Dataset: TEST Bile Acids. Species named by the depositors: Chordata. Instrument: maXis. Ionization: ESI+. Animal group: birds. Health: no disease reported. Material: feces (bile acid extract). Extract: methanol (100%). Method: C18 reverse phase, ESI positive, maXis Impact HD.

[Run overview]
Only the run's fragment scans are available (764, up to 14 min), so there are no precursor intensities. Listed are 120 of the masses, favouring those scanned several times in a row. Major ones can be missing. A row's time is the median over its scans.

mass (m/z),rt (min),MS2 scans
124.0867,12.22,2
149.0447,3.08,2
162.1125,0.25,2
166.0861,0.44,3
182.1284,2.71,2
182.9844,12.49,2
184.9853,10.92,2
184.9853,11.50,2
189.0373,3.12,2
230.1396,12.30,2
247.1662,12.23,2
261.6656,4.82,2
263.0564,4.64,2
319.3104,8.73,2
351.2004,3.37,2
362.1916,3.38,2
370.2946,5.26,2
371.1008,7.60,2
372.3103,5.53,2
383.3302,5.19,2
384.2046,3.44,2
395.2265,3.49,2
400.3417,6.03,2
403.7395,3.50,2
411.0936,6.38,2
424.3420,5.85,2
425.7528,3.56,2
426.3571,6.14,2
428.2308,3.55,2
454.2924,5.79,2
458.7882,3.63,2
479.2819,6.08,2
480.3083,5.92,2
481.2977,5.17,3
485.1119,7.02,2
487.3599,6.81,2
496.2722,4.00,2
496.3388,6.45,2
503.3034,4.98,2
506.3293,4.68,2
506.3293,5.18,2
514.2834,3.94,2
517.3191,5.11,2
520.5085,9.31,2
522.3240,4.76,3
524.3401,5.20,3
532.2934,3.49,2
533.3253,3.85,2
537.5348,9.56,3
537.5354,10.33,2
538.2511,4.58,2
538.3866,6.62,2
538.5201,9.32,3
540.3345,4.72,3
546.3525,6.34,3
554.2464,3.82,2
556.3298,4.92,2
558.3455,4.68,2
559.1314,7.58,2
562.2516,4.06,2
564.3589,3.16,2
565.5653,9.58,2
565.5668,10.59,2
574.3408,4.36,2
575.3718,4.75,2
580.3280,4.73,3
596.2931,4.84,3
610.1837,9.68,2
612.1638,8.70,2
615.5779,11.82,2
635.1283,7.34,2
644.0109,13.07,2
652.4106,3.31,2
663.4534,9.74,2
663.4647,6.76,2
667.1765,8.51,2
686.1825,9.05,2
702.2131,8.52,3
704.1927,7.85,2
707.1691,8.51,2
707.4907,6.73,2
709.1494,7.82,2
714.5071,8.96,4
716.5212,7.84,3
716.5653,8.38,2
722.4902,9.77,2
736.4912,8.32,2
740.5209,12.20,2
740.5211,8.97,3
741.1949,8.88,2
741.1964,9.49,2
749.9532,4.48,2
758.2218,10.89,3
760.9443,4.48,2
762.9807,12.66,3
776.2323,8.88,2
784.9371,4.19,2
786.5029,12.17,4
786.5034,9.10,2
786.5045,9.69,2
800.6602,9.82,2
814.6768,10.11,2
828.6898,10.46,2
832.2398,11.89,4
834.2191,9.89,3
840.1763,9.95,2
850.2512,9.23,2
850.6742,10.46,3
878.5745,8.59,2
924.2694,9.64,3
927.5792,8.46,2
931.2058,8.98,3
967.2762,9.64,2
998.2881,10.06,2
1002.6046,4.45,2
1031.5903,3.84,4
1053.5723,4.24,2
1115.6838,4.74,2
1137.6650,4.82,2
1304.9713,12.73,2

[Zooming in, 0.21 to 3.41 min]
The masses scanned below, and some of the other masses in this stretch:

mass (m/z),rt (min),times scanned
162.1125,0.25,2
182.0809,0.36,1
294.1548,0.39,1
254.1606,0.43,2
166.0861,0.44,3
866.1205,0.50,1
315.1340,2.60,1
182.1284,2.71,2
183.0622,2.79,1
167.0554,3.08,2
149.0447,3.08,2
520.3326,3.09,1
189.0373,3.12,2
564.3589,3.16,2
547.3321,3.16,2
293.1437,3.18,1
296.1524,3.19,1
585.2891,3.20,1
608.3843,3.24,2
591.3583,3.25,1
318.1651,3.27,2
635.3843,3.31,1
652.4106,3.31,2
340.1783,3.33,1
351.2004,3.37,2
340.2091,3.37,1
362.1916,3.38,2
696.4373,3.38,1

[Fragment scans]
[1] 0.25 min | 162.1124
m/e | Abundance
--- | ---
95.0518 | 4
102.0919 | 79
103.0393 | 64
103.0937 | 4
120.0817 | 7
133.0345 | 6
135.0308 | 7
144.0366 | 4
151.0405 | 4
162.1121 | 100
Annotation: Composition C7H16NO3+; not identified further. Estimated probability 1.00. Class: Organonitrogen compounds.
Peak formulas, by exact mass:
  102.0919 C5H12NO+ loss of C2H4O2
  103.0393 C4H7O3+ loss of C3H9N
  162.1121 C7H16NO3+ (precursor)

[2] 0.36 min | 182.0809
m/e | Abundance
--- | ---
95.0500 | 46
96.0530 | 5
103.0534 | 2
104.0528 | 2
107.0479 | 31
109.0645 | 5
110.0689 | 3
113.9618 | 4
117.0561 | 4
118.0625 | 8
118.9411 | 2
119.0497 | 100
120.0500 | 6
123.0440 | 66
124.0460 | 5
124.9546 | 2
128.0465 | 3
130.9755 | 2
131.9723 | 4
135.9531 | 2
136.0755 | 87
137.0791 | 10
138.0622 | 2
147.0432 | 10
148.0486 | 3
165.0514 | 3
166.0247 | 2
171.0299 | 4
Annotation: Tyrosine, NC(Cc1ccc(O)cc1)C(=O)O; C9H11NO3, [M+H]+. No standard was run. Estimated probability 0.96.
Candidates for C9H11NO3 [M+H]+, with the chance of each:
  0.96 Tyrosine, NC(Cc1ccc(O)cc1)C(=O)O
  0.04 not listed
Peak formulas, by exact mass:
  109.0645 C7H9O+ loss of C2H3NO2
  119.0497 C8H7O+ loss of CH5NO2
  123.0440 C7H7O2+ loss of C2H5NO
  136.0755 C8H10NO+ tyrosine immonium
  147.0432 C9H7O2+ loss of H2O + NH3

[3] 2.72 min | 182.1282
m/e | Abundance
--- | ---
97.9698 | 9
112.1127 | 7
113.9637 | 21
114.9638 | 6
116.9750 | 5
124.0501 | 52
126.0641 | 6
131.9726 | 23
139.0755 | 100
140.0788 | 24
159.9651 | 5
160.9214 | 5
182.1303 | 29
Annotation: Tentative composition C9H16N3O+. This spectrum alone may not be enough to confirm it.

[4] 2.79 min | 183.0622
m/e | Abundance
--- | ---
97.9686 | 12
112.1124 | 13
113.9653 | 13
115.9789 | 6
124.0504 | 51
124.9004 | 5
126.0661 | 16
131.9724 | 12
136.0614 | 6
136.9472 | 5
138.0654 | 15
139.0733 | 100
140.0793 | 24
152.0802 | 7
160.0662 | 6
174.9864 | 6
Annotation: Losses from the precursor: CO2 to 139.0733. Fragments with one fitting formula: 136.0614 C5H6N5+, 126.0661 C5H8N3O+, 124.0504 C5H6N3O+.

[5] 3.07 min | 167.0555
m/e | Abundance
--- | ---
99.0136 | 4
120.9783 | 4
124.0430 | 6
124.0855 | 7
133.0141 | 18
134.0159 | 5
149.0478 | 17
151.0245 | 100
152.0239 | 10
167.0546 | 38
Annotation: Formula candidates: C6H15OS2+, score 0.55. If right, neutral C6H14OS2, [M+H]+. Assuming C6H15OS2+: peaks explained: 151.0245 C5H11OS2+, 133.0141 C5H9S2+.

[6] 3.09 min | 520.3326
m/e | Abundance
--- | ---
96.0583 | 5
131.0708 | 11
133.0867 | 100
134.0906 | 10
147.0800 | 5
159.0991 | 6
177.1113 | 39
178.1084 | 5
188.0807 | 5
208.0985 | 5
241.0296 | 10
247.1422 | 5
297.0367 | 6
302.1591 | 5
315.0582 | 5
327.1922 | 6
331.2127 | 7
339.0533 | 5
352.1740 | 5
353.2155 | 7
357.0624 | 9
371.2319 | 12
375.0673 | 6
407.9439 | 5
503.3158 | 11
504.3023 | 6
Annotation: Likely undecaethylene glycol, OCCOCCOCCOCCOCCOCCOCCOCCOCCOCCOCCO (C22H46O12, [M+NH4]+). Estimated probability 0.85.
Candidates for C22H46O12 [M+NH4]+, with the chance of each:
  0.85 undecaethylene glycol, OCCOCCOCCOCCOCCOCCOCCOCCOCCOCCOCCO
  0.15 not listed
Peak formulas, by exact mass:
  131.0708 C6H11O3+
  133.0867 C6H13O3+
  147.0800 C10H11O+
  177.1113 C8H17O4+
  504.3023 C21H46NO12+ loss of CH4

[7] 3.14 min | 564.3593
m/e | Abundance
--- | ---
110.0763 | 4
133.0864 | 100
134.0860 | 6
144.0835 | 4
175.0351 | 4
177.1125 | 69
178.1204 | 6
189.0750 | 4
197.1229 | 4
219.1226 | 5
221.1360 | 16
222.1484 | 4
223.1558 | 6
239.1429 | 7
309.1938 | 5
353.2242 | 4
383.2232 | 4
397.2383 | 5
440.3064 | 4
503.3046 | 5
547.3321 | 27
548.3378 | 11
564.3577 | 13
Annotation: Likely dodecaethylene glycol, OCCOCCOCCOCCOCCOCCOCCOCCOCCOCCOCCOCCO (C24H50O13, [M+NH4]+). Estimated probability 0.79.
Candidates for C24H50O13 [M+NH4]+, with the chance of each:
  0.79 dodecaethylene glycol, OCCOCCOCCOCCOCCOCCOCCOCCOCCOCCOCCOCCO
  0.21 not listed
Peak formulas, by exact mass:
  133.0864 C6H13O3+
  177.1125 C8H17O4+
  189.0750 C8H13O5+
  219.1226 C10H19O5+
  239.1429 C17H19O+
  503.3046 C22H47O12+ loss of C2H7NO
  547.3321 C24H51O13+ loss of NH3
  564.3577 C24H54NO13+ (precursor)

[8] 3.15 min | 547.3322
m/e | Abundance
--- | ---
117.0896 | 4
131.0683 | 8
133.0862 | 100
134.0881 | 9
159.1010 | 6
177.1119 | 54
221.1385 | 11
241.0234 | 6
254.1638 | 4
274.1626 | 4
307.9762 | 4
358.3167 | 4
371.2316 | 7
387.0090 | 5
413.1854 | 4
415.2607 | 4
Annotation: Elutes with scan 7, and the two masses fit one molecule, C24H50O13, as [M+NH4]+ there and [M+H]+ here. [M+H]+ of C24H50O13; best candidate, uncertain: dodecaethylene glycol, OCCOCCOCCOCCOCCOCCOCCOCCOCCOCCOCCOCCO. Estimated probability 0.70. Class: Organooxygen compounds.
Candidates for C24H50O13 [M+H]+, with the chance of each:
  0.70 dodecaethylene glycol, OCCOCCOCCOCCOCCOCCOCCOCCOCCOCCOCCOCCO
  0.04 OCCOCCOCCOCCOCCOCCCCOCCOCCOCCOCCOCCOO
  0.26 not listed
Peak formulas, by exact mass:
  133.0862 C6H13O3+
  159.1010 C8H15O3+
  177.1119 C8H17O4+
  221.1385 C10H21O5+

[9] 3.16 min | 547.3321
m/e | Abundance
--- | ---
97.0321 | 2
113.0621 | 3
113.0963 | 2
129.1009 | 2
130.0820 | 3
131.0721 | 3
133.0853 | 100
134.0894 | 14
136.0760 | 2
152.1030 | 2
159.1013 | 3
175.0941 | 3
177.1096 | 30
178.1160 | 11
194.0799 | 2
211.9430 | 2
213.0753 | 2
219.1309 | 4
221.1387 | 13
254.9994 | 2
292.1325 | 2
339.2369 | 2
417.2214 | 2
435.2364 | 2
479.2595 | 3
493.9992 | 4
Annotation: Comes out with scan 7, and the two masses fit one molecule, C24H50O13, as [M+NH4]+ there and [M+H]+ here. [M+H]+ of C24H50O13; a weak lead is dodecaethylene glycol, OCCOCCOCCOCCOCCOCCOCCOCCOCCOCCOCCOCCO or something close to it. This ion alone may not settle the call. Estimated probability 0.52.
Peak formulas, by exact mass:
  133.0853 C6H13O3+
  221.1387 C10H21O5+

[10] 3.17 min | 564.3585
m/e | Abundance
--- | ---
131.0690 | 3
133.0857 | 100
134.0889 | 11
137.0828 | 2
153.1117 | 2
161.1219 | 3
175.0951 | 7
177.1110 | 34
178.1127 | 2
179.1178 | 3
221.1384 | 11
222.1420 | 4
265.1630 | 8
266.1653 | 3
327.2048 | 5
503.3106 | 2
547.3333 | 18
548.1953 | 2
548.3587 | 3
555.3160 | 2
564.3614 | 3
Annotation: Likely dodecaethylene glycol, OCCOCCOCCOCCOCCOCCOCCOCCOCCOCCOCCOCCO (C24H50O13, [M+NH4]+). Estimated probability 0.88.
Candidates for C24H50O13 [M+NH4]+, with the chance of each:
  0.88 dodecaethylene glycol, OCCOCCOCCOCCOCCOCCOCCOCCOCCOCCOCCOCCO
  0.12 not listed
Peak formulas, by exact mass:
  133.0857 C6H13O3+
  177.1110 C8H17O4+
  221.1384 C10H21O5+
  547.3333 C24H51O13+ loss of NH3
  564.3614 C24H54NO13+ (precursor)

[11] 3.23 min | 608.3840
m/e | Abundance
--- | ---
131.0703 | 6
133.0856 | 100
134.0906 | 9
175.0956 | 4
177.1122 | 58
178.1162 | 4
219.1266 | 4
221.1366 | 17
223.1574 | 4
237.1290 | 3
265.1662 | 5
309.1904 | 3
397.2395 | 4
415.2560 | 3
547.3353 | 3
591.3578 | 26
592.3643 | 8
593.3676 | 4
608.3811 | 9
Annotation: Likely HO-PEG13-OH, OCCOCCOCCOCCOCCOCCOCCOCCOCCOCCOCCOCCOCCO (C26H54O14, [M+NH4]+). Estimated probability 0.83. Class: Organooxygen compounds.
Candidates for C26H54O14 [M+NH4]+, with the chance of each:
  0.83 HO-PEG13-OH, OCCOCCOCCOCCOCCOCCOCCOCCOCCOCCOCCOCCOCCO
  0.17 not listed
Peak formulas, by exact mass:
  131.0703 C6H11O3+
  133.0856 C6H13O3+
  175.0956 C8H15O4+
  177.1122 C8H17O4+
  591.3578 C26H55O14+ loss of NH3
  608.3811 C26H58NO14+ (precursor)

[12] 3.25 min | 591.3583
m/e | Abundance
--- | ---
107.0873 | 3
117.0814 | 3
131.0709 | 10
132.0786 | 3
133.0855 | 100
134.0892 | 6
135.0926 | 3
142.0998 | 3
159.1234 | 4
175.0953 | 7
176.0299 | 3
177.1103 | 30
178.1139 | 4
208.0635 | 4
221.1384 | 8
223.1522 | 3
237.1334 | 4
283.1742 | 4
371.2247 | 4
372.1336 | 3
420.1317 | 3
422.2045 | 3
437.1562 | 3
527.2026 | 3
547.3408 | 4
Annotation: Elutes with scan 11, and together they fit one molecule, C26H54O14, as [M+NH4]+ there and [M+H]+ here. That would make the ion C26H55O14+.
Peak formulas, by exact mass:
  131.0709 C6H11O3+
  133.0855 C6H13O3+
  175.0953 C8H15O4+
  221.1384 C10H21O5+

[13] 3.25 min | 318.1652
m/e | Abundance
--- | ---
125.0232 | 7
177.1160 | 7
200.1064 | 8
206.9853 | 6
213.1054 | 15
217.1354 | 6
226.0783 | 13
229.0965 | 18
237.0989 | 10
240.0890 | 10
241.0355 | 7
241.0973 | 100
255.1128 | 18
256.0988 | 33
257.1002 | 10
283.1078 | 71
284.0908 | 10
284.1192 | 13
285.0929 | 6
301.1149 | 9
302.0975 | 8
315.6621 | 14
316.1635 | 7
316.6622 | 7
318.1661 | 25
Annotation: Likely calcium adduct ion: CaC13H30N2O2S+. Estimated probability 0.60.

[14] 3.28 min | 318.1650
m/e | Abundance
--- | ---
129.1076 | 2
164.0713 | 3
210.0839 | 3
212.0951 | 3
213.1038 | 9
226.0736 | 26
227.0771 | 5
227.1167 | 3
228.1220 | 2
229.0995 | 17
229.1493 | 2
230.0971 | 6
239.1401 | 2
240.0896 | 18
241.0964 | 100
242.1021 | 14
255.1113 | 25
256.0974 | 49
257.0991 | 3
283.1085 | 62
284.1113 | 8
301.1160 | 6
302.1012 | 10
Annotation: Likely calcium adduct ion: CaC13H30N2O2S+. Estimated probability 0.60.

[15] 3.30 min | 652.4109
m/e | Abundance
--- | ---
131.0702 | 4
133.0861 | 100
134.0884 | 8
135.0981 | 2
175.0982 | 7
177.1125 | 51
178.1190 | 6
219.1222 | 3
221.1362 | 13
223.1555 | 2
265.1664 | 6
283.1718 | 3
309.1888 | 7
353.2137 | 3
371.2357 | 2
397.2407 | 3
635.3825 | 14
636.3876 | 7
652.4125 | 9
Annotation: Likely HO-PEG14-OH, OCCOCCOCCOCCOCCOCCOCCOCCOCCOCCOCCOCCOCCOCCO (C28H58O15, [M+NH4]+). Estimated probability 0.83.
Candidates for C28H58O15 [M+NH4]+, with the chance of each:
  0.83 HO-PEG14-OH, OCCOCCOCCOCCOCCOCCOCCOCCOCCOCCOCCOCCOCCOCCO
  0.17 not listed
Peak formulas, by exact mass:
  131.0702 C6H11O3+
  133.0861 C6H13O3+
  177.1125 C8H17O4+
  635.3825 C28H59O15+ loss of NH3
  652.4125 C28H62NO15+ (precursor)

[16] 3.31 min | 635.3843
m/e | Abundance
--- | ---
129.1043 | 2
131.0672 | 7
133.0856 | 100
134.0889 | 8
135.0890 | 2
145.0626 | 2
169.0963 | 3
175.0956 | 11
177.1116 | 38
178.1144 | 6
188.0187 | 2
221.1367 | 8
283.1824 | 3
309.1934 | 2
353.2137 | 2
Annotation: Comes out with scan 15, and the two masses fit one molecule, C28H58O15, as [M+NH4]+ there and [M+H]+ here. So this ion is probably C28H59O15+.
Peak formulas, by exact mass:
  133.0856 C6H13O3+
  175.0956 C8H15O4+
  177.1116 C8H17O4+

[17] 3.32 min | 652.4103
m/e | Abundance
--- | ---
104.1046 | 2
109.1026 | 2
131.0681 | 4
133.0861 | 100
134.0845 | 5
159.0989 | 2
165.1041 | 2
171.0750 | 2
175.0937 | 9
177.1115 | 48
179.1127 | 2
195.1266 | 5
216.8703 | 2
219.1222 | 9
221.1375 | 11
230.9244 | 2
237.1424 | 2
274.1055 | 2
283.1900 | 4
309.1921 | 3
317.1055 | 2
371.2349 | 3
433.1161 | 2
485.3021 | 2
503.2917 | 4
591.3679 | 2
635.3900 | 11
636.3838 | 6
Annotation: [M+NH4]+ of C28H58O15; best candidate, uncertain: HO-PEG14-OH, OCCOCCOCCOCCOCCOCCOCCOCCOCCOCCOCCOCCOCCOCCO. Estimated probability 0.51. Class: Organooxygen compounds.
Candidates for C28H58O15 [M+NH4]+, with the chance of each:
  0.51 HO-PEG14-OH, OCCOCCOCCOCCOCCOCCOCCOCCOCCOCCOCCOCCOCCOCCO
  0.49 not listed
Peak formulas, by exact mass:
  133.0861 C6H13O3+
  177.1115 C8H17O4+
  219.1222 C10H19O5+
  221.1375 C10H21O5+
  283.1900 C16H27O4+

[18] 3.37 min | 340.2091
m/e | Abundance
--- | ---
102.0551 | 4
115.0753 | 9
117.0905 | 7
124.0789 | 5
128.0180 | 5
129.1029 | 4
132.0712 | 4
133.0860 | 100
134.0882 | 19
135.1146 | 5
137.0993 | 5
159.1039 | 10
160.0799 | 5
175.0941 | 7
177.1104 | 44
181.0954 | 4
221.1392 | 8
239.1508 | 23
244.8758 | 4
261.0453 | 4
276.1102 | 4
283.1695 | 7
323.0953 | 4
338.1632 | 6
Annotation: Fragments with one fitting formula: 133.0860 C6H13O3+, 117.0905 C6H13O2+, 115.0753 C6H11O2+. Often a marker: 133.0860 (polyethylene glycol unit); isomers are possible.

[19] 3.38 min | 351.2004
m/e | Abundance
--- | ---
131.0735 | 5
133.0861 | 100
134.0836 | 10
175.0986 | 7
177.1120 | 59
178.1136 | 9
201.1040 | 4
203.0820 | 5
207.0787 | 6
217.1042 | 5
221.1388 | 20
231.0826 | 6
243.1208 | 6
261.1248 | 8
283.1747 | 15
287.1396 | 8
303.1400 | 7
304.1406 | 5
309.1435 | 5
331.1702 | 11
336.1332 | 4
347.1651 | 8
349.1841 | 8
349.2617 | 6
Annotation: Tentative composition C16H31O8+. Estimated probability 0.56.
Peak formulas, by exact mass:
  133.0861 C6H13O3+
  177.1120 C8H17O4+
  221.1388 C10H21O5+
  283.1747 C12H27O7+ loss of C4H4O

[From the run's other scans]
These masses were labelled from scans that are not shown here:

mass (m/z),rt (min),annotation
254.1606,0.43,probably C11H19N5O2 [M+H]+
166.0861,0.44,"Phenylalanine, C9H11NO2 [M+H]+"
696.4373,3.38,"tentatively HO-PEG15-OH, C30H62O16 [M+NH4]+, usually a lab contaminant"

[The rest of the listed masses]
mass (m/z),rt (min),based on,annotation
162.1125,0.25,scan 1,C7H16NO3+
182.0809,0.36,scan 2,"Tyrosine, C9H11NO3 [M+H]+"
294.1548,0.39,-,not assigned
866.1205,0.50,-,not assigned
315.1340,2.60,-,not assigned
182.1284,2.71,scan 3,tentatively C9H16N3O+
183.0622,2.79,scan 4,not assigned
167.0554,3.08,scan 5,not assigned
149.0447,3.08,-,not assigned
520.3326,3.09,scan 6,"likely undecaethylene glycol, C22H46O12 [M+NH4]+, usually a lab contaminant"
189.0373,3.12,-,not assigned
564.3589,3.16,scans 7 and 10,"likely dodecaethylene glycol, C24H50O13 [M+NH4]+, usually a lab contaminant"
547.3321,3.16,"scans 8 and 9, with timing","probably [M+H]+ of the molecule that gives 564.3589 (likely dodecaethylene glycol), usually a lab contaminant"
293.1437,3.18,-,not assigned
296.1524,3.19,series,"likely a PEG-type polymer or detergent, one of a series with steps of C2H4O"
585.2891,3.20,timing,"probably [M+K]+ of the molecule that gives 564.3589 (likely dodecaethylene glycol), usually a lab contaminant"
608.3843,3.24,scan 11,"likely HO-PEG13-OH, C26H54O14 [M+NH4]+, usually a lab contaminant"
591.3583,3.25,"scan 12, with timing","probably [M+H]+ of the molecule that gives 608.3843 (likely HO-PEG13-OH), usually a lab contaminant"
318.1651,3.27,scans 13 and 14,"probably a calcium adduct ion, in a PEG-type series, so probably a contaminant"
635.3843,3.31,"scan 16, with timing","probably [M+H]+ of the molecule that gives 652.4106 (likely HO-PEG14-OH), usually a lab contaminant"
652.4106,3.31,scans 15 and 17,"likely HO-PEG14-OH, C28H58O15 [M+NH4]+, usually a lab contaminant"
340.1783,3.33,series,"likely a PEG-type polymer or detergent, one of a series with steps of C2H4O"
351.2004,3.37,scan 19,"tentatively C16H31O8+, in a PEG-type series, so probably a contaminant"
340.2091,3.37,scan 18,not assigned
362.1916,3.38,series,"likely a PEG-type polymer or detergent, one of a series with steps of C2H4O"

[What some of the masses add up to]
- At 3.16 min, 3 masses probably come from one molecule, likely dodecaethylene glycol (C24H50O13), usually a lab contaminant: 564.3589 [M+NH4]+, 547.3321 [M+H]+ and 585.2891 [M+K]+.
- At 3.24 min, 2 masses probably come from one molecule, likely HO-PEG13-OH (C26H54O14), usually a lab contaminant: 608.3843 [M+NH4]+ and 591.3583 [M+H]+.
- At 3.31 min, 2 masses probably come from one molecule, likely HO-PEG14-OH (C28H58O15), usually a lab contaminant: 652.4106 [M+NH4]+ and 635.3843 [M+H]+.